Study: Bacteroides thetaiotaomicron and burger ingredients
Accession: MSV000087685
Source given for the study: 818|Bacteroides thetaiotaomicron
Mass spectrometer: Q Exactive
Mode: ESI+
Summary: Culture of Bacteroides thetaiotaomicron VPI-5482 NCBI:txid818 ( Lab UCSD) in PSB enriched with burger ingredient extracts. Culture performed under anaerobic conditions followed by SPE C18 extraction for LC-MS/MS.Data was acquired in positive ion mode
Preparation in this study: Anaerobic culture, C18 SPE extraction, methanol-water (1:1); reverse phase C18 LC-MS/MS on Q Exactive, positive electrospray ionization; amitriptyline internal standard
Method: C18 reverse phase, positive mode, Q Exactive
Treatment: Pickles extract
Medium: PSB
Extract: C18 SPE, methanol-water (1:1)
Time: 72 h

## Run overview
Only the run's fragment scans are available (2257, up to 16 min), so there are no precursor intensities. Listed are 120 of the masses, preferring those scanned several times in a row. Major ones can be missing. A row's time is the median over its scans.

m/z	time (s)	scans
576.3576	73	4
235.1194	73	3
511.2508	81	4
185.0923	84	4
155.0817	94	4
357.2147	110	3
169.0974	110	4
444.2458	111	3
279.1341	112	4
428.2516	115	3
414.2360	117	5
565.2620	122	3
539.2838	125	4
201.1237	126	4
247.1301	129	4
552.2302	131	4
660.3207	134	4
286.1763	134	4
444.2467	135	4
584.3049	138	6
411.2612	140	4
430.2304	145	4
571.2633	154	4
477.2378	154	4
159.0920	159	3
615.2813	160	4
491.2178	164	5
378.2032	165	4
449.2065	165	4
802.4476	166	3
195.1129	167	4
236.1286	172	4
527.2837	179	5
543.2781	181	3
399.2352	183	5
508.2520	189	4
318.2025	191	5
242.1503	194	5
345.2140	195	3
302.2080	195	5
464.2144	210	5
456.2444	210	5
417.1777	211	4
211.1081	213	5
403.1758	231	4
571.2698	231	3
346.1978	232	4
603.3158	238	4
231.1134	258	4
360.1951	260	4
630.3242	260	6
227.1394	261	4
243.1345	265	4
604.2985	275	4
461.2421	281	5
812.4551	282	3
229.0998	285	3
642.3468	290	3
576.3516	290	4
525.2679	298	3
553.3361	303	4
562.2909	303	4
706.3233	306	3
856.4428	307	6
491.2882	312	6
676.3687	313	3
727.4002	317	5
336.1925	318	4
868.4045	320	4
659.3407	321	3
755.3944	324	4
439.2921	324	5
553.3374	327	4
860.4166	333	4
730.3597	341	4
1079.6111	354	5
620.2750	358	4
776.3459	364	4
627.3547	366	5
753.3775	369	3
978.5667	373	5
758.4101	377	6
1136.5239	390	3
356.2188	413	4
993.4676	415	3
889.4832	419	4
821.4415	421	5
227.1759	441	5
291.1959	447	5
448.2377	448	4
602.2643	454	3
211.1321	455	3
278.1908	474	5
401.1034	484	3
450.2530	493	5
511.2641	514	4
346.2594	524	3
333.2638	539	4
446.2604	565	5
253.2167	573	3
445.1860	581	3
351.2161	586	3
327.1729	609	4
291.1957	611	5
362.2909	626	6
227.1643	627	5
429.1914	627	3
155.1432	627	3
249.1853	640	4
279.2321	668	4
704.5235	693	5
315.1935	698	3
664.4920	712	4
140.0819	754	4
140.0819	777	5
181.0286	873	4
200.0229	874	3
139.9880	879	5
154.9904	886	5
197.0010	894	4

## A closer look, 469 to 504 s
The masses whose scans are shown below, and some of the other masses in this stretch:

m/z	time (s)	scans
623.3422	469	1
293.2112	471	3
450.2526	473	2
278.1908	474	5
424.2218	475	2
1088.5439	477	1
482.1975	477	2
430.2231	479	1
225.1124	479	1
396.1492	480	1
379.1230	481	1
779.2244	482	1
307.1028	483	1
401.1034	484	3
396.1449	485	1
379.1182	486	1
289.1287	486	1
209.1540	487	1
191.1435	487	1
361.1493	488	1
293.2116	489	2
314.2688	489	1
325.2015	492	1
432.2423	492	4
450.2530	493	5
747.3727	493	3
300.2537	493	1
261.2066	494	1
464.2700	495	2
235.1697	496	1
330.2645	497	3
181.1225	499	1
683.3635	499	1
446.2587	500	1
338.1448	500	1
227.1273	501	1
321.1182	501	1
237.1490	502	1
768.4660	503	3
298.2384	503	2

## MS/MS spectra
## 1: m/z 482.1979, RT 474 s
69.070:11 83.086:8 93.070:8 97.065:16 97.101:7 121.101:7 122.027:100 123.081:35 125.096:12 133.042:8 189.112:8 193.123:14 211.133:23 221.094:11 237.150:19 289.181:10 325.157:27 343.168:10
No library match. Tentative formulas, best first: C22H37KNO6S+ 0.12. Low-mass fragments fit 125.096 C8H13O+, 123.081 C8H11O+, 121.101 C9H13+, 97.101 C7H13+, 97.065 C6H9O+, 93.070 C7H9+, 83.086 C6H11+, 69.070 C5H9+.

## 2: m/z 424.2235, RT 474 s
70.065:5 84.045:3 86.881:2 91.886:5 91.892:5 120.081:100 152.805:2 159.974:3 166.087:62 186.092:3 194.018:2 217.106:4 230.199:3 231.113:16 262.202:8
C24H30N3O4+ fits the precursor's mass; [M+H]+ of C24H29N3O4. Structure not assigned.
Annotated peaks: 70.065 = C4H8N+ | 120.081 = C8H10N+ | 166.087 = C9H12NO2+ | 231.113 = C13H15N2O2+

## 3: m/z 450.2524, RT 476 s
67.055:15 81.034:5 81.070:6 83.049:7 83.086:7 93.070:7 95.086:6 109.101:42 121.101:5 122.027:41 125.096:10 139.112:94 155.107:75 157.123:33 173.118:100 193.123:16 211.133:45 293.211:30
Likely formula C21H39NO7S ([M+H]+, ion C21H40NO7S+).
Annotated peaks: 67.055 = C5H7+ | 81.034 = C5H5O+ | 81.070 = C6H9+ | 83.049 = C5H7O+ | 83.086 = C6H11+ | 93.070 = C7H9+ | 95.086 = C7H11+ | 109.101 = C8H13+ | 121.101 = C9H13+ | 122.027 = C3H8NO2S+ | 125.096 = C8H13O+ | 139.112 = C9H15O+ | 155.107 = C9H15O2+ | 157.123 = C9H17O2+ | 173.118 = C9H17O3+ | 193.123 = C12H17O2+ | 211.133 = C12H19O3+ | 293.211 = C18H29O3+

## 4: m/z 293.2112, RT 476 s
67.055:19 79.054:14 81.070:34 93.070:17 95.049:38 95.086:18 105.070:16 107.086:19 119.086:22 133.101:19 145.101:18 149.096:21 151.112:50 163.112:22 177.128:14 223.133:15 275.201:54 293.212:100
Composition C18H29O3+; not identified further.
Annotated peaks: 67.055 = C5H7+ | 79.054 = C6H7+ | 81.070 = C6H9+ | 93.070 = C7H9+ | 95.049 = C6H7O+ | 95.086 = C7H11+ | 105.070 = C8H9+ | 107.086 = C8H11+ | 119.086 = C9H11+ | 133.101 = C10H13+ | 145.101 = C11H13+ | 149.096 = C10H13O+ | 151.112 = C10H15O+ | 163.112 = C11H15O+ | 177.128 = C12H17O+ | 223.133 = C13H19O3+ (loss of C5H10) | 275.201 = C18H27O2+ (loss of H2O) | 293.212 = C18H29O3+ (precursor)

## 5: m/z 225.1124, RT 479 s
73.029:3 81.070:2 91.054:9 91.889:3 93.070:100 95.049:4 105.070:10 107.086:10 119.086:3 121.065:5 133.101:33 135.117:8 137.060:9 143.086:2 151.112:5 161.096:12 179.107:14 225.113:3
Composition C12H17O4+; not identified further.
Annotated peaks: 91.054 = C7H7+ | 93.070 = C7H9+ | 95.049 = C6H7O+ | 105.070 = C8H9+ | 107.086 = C8H11+ | 121.065 = C8H9O+ | 133.101 = C10H13+ (loss of C2H4O4) | 135.117 = C10H15+ (loss of C2H2O4) | 137.060 = C8H9O2+ (loss of C4H8O2) | 151.112 = C10H15O+ (loss of C2H2O3) | 161.096 = C11H13O+ (loss of CH2O2 + H2O) | 179.107 = C11H15O2+ (loss of CH2O2) | 225.113 = C12H17O4+ (precursor)

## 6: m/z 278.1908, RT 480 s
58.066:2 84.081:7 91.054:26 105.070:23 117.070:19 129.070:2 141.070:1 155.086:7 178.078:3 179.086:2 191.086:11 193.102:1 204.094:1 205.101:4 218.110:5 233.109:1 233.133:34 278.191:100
C20H23N, seen as [M+H]+. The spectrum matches Amitriptyline, CN(C)CCC=C1c2ccccc2CCc2ccccc21 (MSI level 2).
Annotated peaks: 58.066 = C3H8N+ dimethyliminium | 84.081 = C5H10N+ | 91.054 = C7H7+ benzyl/tropylium | 105.070 = C8H9+ | 117.070 = C9H9+ | 129.070 = C10H9+ | 155.086 = C12H11+ | 179.086 = C14H11+ (loss of C6H13N) | 191.086 = C15H11+ (loss of C5H13N) | 193.102 = C15H13+ (loss of C5H11N) | 205.101 = C16H13+ (piece *C=C1c2ccccc2CCc2ccccc21) | 218.110 = C17H14+• | 233.133 = C18H17+ (loss of C2H7N) | 278.191 = C20H24N+ (precursor)

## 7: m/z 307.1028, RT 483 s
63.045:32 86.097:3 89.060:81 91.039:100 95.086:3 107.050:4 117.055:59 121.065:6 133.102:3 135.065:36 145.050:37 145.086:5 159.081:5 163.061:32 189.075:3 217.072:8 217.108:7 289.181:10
Composition C12H19O9+; not identified further. Likely class: Carboxylic acids and derivatives.
Annotated peaks: 63.045 = C2H7O2+ | 89.060 = C4H9O2+ | 91.039 = C3H7O3+ | 117.055 = C5H9O3+ | 121.065 = C8H9O+ | 135.065 = C5H11O4+ | 145.050 = C6H9O4+ | 145.086 = C7H13O3+ | 159.081 = C11H11O+ | 163.061 = C6H11O5+ | 217.072 = C9H13O6+ (loss of C3H6O3) | 217.108 = C10H17O5+ (loss of C2H2O4)

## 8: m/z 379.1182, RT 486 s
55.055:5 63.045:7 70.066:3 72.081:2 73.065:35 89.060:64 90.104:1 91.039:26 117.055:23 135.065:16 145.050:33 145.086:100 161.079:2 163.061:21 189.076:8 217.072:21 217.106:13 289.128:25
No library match. Tentative formulas, best first: C14H23N2O8S+ 0.19. Low-mass fragments fit 163.061 C6H11O5+, 145.086 C7H13O3+, 145.050 C6H9O4+, 135.065 C5H11O4+, 117.055 C5H9O3+, 91.039 C3H7O3+, 89.060 C4H9O2+, 73.065 C4H9O+, 63.045 C2H7O2+, 55.055 C4H7+. Commonly read as 163.061 (hexose oxonium), 89.060 (polyethylene glycol unit), though other structures fit.

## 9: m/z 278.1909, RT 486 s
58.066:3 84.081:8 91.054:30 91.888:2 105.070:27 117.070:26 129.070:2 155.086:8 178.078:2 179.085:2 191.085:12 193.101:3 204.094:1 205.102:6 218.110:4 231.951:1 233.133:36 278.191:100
C20H23N, seen as [M+H]+. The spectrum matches Amitriptyline, CN(C)CCC=C1c2ccccc2CCc2ccccc21 (MSI level 2). Stereochemistry is not determined.
Annotated peaks: 58.066 = C3H8N+ dimethyliminium | 84.081 = C5H10N+ | 91.054 = C7H7+ benzyl/tropylium | 105.070 = C8H9+ | 117.070 = C9H9+ | 129.070 = C10H9+ | 155.086 = C12H11+ | 179.085 = C14H11+ (loss of C6H13N) | 191.085 = C15H11+ (loss of C5H13N) | 193.101 = C15H13+ (loss of C5H11N) | 205.102 = C16H13+ (piece *C=C1c2ccccc2CCc2ccccc21) | 218.110 = C17H14+• | 233.133 = C18H17+ (loss of C2H7N) | 278.191 = C20H24N+ (precursor)

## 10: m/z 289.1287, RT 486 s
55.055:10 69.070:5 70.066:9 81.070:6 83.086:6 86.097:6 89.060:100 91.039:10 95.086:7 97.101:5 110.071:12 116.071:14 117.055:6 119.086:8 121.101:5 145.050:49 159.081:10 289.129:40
Likely formula C13H22O8 ([M+H-H2O]+, ion C13H21O7+). This scan alone may not settle the call.
Possible structures for C13H22O8 [M+H-H2O]+ (probability): CC(O)C(=O)OC(C)C(=O)OC(C)C(=O)OC(C)C(C)O (in silico), p=0.12 | other, p=0.88
Annotated peaks: 55.055 = C4H7+ | 69.070 = C5H9+ | 81.070 = C6H9+ | 83.086 = C6H11+ | 89.060 = C4H9O2+ | 91.039 = C3H7O3+ | 95.086 = C7H11+ | 97.101 = C7H13+ | 117.055 = C5H9O3+ | 119.086 = C9H11+ | 121.101 = C9H13+ | 145.050 = C6H9O4+ | 159.081 = C11H11O+ | 289.129 = C13H21O7+ (precursor)

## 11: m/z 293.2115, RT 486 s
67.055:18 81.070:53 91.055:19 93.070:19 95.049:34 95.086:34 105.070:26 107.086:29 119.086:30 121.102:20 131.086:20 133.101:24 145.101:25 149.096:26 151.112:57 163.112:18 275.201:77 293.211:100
Composition C18H29O3+; not identified further.
Annotated peaks: 67.055 = C5H7+ | 81.070 = C6H9+ | 91.055 = C7H7+ | 93.070 = C7H9+ | 95.049 = C6H7O+ | 95.086 = C7H11+ | 105.070 = C8H9+ | 107.086 = C8H11+ | 119.086 = C9H11+ | 121.102 = C9H13+ | 131.086 = C10H11+ | 133.101 = C10H13+ | 145.101 = C11H13+ | 149.096 = C10H13O+ | 151.112 = C10H15O+ | 163.112 = C11H15O+ | 275.201 = C18H27O2+ (loss of H2O) | 293.211 = C18H29O3+ (precursor)

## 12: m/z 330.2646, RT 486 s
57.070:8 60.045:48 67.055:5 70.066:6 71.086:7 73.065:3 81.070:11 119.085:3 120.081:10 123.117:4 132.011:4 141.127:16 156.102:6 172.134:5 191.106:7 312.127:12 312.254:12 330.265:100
Likely formula C18H35NO4 ([M+H]+, ion C18H36NO4+).
Annotated peaks: 57.070 = C4H9+ | 60.045 = C2H6NO+ | 67.055 = C5H7+ | 70.066 = C4H8N+ | 71.086 = C5H11+ | 73.065 = C4H9O+ | 81.070 = C6H9+ | 119.085 = C9H11+ | 120.081 = C8H10N+ | 123.117 = C9H15+ | 141.127 = C9H17O+ | 156.102 = C8H14NO2+ | 172.134 = C9H18NO2+ | 312.254 = C18H34NO3+ (loss of H2O) | 330.265 = C18H36NO4+ (precursor)

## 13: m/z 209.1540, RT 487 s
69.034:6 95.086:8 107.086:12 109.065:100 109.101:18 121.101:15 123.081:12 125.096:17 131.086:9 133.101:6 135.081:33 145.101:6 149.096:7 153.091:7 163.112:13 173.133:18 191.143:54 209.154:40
Composition C13H21O2+; not identified further.
Annotated peaks: 69.034 = C4H5O+ | 95.086 = C7H11+ | 107.086 = C8H11+ | 109.065 = C7H9O+ | 109.101 = C8H13+ | 121.101 = C9H13+ (loss of C4H8O2) | 123.081 = C8H11O+ (loss of C5H10O) | 125.096 = C8H13O+ (loss of C5H8O) | 131.086 = C10H11+ | 133.101 = C10H13+ (loss of C3H8O2) | 135.081 = C9H11O+ (loss of C4H10O) | 145.101 = C11H13+ | 149.096 = C10H13O+ (loss of C3H8O) | 153.091 = C9H13O2+ (loss of C4H8) | 163.112 = C11H15O+ (loss of C2H6O) | 173.133 = C13H17+ (loss of 2 H2O) | 191.143 = C13H19O+ (loss of H2O) | 209.154 = C13H21O2+ (precursor)

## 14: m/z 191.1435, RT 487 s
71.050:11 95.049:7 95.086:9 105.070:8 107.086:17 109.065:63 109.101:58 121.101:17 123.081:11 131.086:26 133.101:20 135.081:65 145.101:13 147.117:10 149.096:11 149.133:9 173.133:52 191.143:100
Composition C13H19O+; not identified further.
Annotated peaks: 71.050 = C4H7O+ | 95.049 = C6H7O+ (loss of C7H12) | 95.086 = C7H11+ (loss of C6H8O) | 105.070 = C8H9+ (loss of C5H10O) | 107.086 = C8H11+ (loss of C5H8O) | 109.065 = C7H9O+ (loss of C6H10) | 109.101 = C8H13+ (loss of C5H6O) | 121.101 = C9H13+ (loss of C4H6O) | 123.081 = C8H11O+ (loss of C5H8) | 131.086 = C10H11+ (loss of C3H8O) | 133.101 = C10H13+ (loss of C3H6O) | 135.081 = C9H11O+ (loss of C4H8) | 145.101 = C11H13+ (loss of C2H6O) | 147.117 = C11H15+ (loss of C2H4O) | 149.096 = C10H13O+ (loss of C3H6) | 149.133 = C11H17+ (loss of C2H2O) | 173.133 = C13H17+ (loss of H2O) | 191.143 = C13H19O+ (precursor)

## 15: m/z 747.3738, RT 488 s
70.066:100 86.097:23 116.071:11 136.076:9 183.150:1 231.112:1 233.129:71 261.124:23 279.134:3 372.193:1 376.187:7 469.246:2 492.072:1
Composition C39H51N6O9+; not identified further. Likely class: Polypeptides.
Annotated peaks: 70.066 = C4H8N+ | 86.097 = C5H12N+ | 116.071 = C5H10NO2+ | 136.076 = C8H10NO+ | 233.129 = C13H17N2O2+ | 261.124 = C14H17N2O3+ | 376.187 = C19H26N3O5+

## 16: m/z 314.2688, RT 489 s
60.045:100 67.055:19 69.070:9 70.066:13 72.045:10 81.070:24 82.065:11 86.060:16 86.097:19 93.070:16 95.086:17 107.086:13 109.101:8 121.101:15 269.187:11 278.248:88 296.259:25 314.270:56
Composition C18H36NO3+; not identified further.
Annotated peaks: 60.045 = C2H6NO+ | 67.055 = C5H7+ | 69.070 = C5H9+ | 70.066 = C4H8N+ | 72.045 = C3H6NO+ | 81.070 = C6H9+ | 82.065 = C5H8N+ | 86.060 = C4H8NO+ | 86.097 = C5H12N+ | 93.070 = C7H9+ | 95.086 = C7H11+ | 107.086 = C8H11+ | 109.101 = C8H13+ | 121.101 = C9H13+ | 278.248 = C18H32NO+ (loss of 2 H2O) | 296.259 = C18H34NO2+ (loss of H2O) | 314.270 = C18H36NO3+ (precursor)

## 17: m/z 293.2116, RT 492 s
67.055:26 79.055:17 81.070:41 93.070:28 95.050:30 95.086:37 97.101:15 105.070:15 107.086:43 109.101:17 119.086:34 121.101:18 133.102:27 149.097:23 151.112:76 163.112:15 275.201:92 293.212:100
Composition C18H29O3+; not identified further.
Annotated peaks: 67.055 = C5H7+ | 79.055 = C6H7+ | 81.070 = C6H9+ | 93.070 = C7H9+ | 95.050 = C6H7O+ | 95.086 = C7H11+ | 97.101 = C7H13+ | 105.070 = C8H9+ | 107.086 = C8H11+ | 109.101 = C8H13+ | 119.086 = C9H11+ | 121.101 = C9H13+ | 133.102 = C10H13+ | 149.097 = C10H13O+ | 151.112 = C10H15O+ | 163.112 = C11H15O+ | 275.201 = C18H27O2+ (loss of H2O) | 293.212 = C18H29O3+ (precursor)

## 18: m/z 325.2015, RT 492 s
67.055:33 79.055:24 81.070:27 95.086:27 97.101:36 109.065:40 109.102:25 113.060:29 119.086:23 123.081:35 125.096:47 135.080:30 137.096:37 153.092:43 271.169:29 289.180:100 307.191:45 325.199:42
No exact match. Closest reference: FA 18:2;O3 ([M+H-2H2O]+ 293.2111), shifted by +31.9898 (+O2). That gives C18H29O5+. Treat the relationship as a lead only.
Annotated peaks: 67.055 = C5H7+ | 79.055 = C6H7+ | 81.070 = C6H9+ | 95.086 = C7H11+ | 97.101 = C7H13+ | 109.065 = C7H9O+ | 109.102 = C8H13+ | 113.060 = C6H9O2+ | 119.086 = C9H11+ | 123.081 = C8H11O+ | 125.096 = C8H13O+ | 135.080 = C9H11O+ | 137.096 = C9H13O+ | 153.092 = C9H13O2+ | 271.169 = C18H23O2+ (loss of 3 H2O) | 289.180 = C18H25O3+ (loss of 2 H2O) | 307.191 = C18H27O4+ (loss of H2O) | 325.199 = C18H29O5+ (precursor)

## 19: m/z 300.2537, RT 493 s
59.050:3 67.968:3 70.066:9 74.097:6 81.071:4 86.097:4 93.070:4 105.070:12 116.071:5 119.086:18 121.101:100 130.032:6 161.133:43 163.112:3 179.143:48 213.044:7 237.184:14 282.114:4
Likely formula C17H30O3 ([M+NH4]+, ion C17H34NO3+).
Annotated peaks: 81.071 = C6H9+ | 105.070 = C8H9+ | 119.086 = C9H11+ | 121.101 = C9H13+ | 161.133 = C12H17+ | 237.184 = C15H25O2+

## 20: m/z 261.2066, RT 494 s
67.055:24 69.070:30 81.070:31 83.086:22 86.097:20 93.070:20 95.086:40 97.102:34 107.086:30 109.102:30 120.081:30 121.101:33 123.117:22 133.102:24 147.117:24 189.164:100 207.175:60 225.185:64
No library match. Formula: undetermined. Losses from the precursor: 2 H2O to 225.185, 3 H2O to 207.175. Low-mass fragments fit 120.081 C8H10N+, 97.102 C7H13+, 86.097 C5H12N+, 83.086 C6H11+, 69.070 C5H9+. Commonly read as 120.081 (phenylalanine immonium), 86.097 (leucine or isoleucine immonium), though other structures fit.

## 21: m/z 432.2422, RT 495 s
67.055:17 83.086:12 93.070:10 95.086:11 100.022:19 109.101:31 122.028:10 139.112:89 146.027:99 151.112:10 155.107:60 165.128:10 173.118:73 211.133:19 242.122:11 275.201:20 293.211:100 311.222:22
Best ion formula, uncertain: C21H38NO6S+. Another ion of the same compound would help confirm this.
Annotated peaks: 67.055 = C5H7+ | 83.086 = C6H11+ | 93.070 = C7H9+ | 95.086 = C7H11+ | 100.022 = C4H6NS+ | 109.101 = C8H13+ | 122.028 = C3H8NO2S+ | 139.112 = C9H15O+ | 146.027 = C5H8NO2S+ | 151.112 = C10H15O+ | 155.107 = C9H15O2+ | 165.128 = C11H17O+ | 173.118 = C9H17O3+ | 211.133 = C12H19O3+ | 242.122 = C12H20NO2S+ | 275.201 = C18H27O2+ | 293.211 = C18H29O3+ | 311.222 = C18H31O4+

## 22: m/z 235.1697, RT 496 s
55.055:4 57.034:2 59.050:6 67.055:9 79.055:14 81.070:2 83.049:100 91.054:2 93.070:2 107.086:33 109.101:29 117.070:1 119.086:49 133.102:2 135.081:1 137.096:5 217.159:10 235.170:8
Composition C15H23O2+; not identified further.
Annotated peaks: 59.050 = C3H7O+ | 67.055 = C5H7+ | 79.055 = C6H7+ | 83.049 = C5H7O+ | 107.086 = C8H11+ | 109.101 = C8H13+ | 119.086 = C9H11+ | 137.096 = C9H13O+ (loss of C6H10O) | 217.159 = C15H21O+ (loss of H2O) | 235.170 = C15H23O2+ (precursor)

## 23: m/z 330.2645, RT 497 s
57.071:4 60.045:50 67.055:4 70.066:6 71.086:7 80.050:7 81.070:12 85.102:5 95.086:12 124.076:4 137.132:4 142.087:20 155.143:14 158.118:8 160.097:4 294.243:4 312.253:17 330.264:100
Likely formula C18H35NO4 ([M+H]+, ion C18H36NO4+).
Annotated peaks: 57.071 = C4H9+ | 60.045 = C2H6NO+ | 67.055 = C5H7+ | 70.066 = C4H8N+ | 71.086 = C5H11+ | 80.050 = C5H6N+ | 81.070 = C6H9+ | 85.102 = C6H13+ | 95.086 = C7H11+ | 124.076 = C7H10NO+ | 137.132 = C10H17+ | 142.087 = C7H12NO2+ | 155.143 = C10H19O+ | 158.118 = C8H16NO2+ | 160.097 = C7H14NO3+ | 294.243 = C18H32NO2+ (loss of 2 H2O) | 312.253 = C18H34NO3+ (loss of H2O) | 330.264 = C18H36NO4+ (precursor)

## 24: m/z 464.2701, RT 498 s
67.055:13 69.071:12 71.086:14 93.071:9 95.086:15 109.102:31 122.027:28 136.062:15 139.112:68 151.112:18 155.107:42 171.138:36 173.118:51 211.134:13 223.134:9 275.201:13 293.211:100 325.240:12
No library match. Tentative formulas, best first: C23H38N5O3S+ 0.10. Low-mass fragments fit 173.118 C9H17O3+, 171.138 C10H19O2+, 155.107 C9H15O2+, 151.112 C10H15O+, 139.112 C9H15O+, 136.062 C5H6N5+, 109.102 C8H13+, 95.086 C7H11+, 93.071 C7H9+, 71.086 C5H11+, 69.071 C5H9+, 67.055 C5H7+. Commonly read as 136.062 (protonated adenine), though other structures fit.

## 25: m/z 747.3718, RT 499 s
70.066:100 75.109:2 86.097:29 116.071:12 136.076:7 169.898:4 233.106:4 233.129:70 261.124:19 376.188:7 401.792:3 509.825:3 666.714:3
Likely formula C39H50N6O9 ([M+H]+, ion C39H51N6O9+).
Possible structures for C39H50N6O9 [M+H]+ (probability): CC(C)CC(NC(=O)C(Cc1ccccc1)NC(=O)C1CCC(=O)N1)C(=O)N1CCCC1C(=O)NC(Cc1ccc(O)cc1)C(=O)N1CCCC1C(=O)O (in silico), p=0.10 | other, p=0.90
Annotated peaks: 70.066 = C4H8N+ | 86.097 = C5H12N+ | 116.071 = C5H10NO2+ | 136.076 = C8H10NO+ | 233.129 = C13H17N2O2+ | 261.124 = C14H17N2O3+ | 376.188 = C19H26N3O5+

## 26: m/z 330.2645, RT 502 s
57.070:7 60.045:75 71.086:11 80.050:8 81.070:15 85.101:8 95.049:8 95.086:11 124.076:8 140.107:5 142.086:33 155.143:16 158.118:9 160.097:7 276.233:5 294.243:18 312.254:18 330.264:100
Likely formula C18H35NO4 ([M+H]+, ion C18H36NO4+).
Annotated peaks: 57.070 = C4H9+ | 60.045 = C2H6NO+ | 71.086 = C5H11+ | 80.050 = C5H6N+ | 81.070 = C6H9+ | 85.101 = C6H13+ | 95.049 = C6H7O+ | 95.086 = C7H11+ | 124.076 = C7H10NO+ | 140.107 = C8H14NO+ | 142.086 = C7H12NO2+ | 155.143 = C10H19O+ | 158.118 = C8H16NO2+ | 160.097 = C7H14NO3+ | 276.233 = C18H30NO+ (loss of 3 H2O) | 294.243 = C18H32NO2+ (loss of 2 H2O) | 312.254 = C18H34NO3+ (loss of H2O) | 330.264 = C18H36NO4+ (precursor)

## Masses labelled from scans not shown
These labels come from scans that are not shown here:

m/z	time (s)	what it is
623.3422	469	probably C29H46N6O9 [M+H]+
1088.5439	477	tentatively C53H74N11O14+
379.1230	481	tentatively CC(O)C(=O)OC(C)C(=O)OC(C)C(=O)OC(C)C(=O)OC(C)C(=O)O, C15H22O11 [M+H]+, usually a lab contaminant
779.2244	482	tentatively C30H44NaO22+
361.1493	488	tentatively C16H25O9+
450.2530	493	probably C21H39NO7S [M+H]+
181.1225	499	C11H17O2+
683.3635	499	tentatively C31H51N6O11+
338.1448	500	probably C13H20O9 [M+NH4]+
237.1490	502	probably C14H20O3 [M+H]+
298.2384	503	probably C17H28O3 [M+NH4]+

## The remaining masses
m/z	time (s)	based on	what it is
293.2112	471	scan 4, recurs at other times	C18H29O3+ (perhaps background, or a peak's tail)
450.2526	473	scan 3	probably C21H39NO7S [M+H]+
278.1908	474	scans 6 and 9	putatively Amitriptyline, C20H23N [M+H]+
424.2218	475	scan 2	probably C24H29N3O4 [M+H]+
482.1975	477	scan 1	unknown
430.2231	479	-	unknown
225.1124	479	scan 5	C12H17O4+
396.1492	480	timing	probably [M+NH4]+ of the molecule that gives 379.1230 (C15H22O11), usually a lab contaminant
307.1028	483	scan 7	C12H19O9+
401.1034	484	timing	probably [M+Na]+ of the molecule that gives 379.1230 (C15H22O11), usually a lab contaminant
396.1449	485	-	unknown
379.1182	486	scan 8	unknown
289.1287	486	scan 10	probably C13H22O8 [M+H-H2O]+
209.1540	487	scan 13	C13H21O2+
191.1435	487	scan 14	C13H19O+
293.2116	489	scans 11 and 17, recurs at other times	C18H29O3+ (perhaps background, or a peak's tail)
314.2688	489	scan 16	C18H36NO3+
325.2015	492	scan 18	C18H29O5+
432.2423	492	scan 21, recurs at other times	tentatively C21H38NO6S+ (perhaps background, or a peak's tail)
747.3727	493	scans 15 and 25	probably C39H50N6O9 [M+H]+
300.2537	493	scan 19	probably C17H30O3 [M+NH4]+
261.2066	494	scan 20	unknown
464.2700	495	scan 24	unknown
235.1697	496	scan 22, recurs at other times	C15H23O2+ (perhaps background, or a peak's tail)
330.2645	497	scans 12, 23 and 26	probably C18H35NO4 [M+H]+
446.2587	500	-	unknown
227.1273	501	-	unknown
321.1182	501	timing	probably [M+H]+ of the molecule that gives 338.1448 (C13H20O9)
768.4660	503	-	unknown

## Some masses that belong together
- At 481 s, 3 masses probably come from one molecule, tentatively CC(O)C(=O)OC(C)C(=O)OC(C)C(=O)OC(C)C(=O)OC(C)C(=O)O (C15H22O11), usually a lab contaminant: 379.1230 [M+H]+, 401.1034 [M+Na]+ and 396.1492 [M+NH4]+.
- At 500 s, 2 masses probably come from one molecule, C13H20O9: 338.1448 [M+NH4]+ and 321.1182 [M+H]+.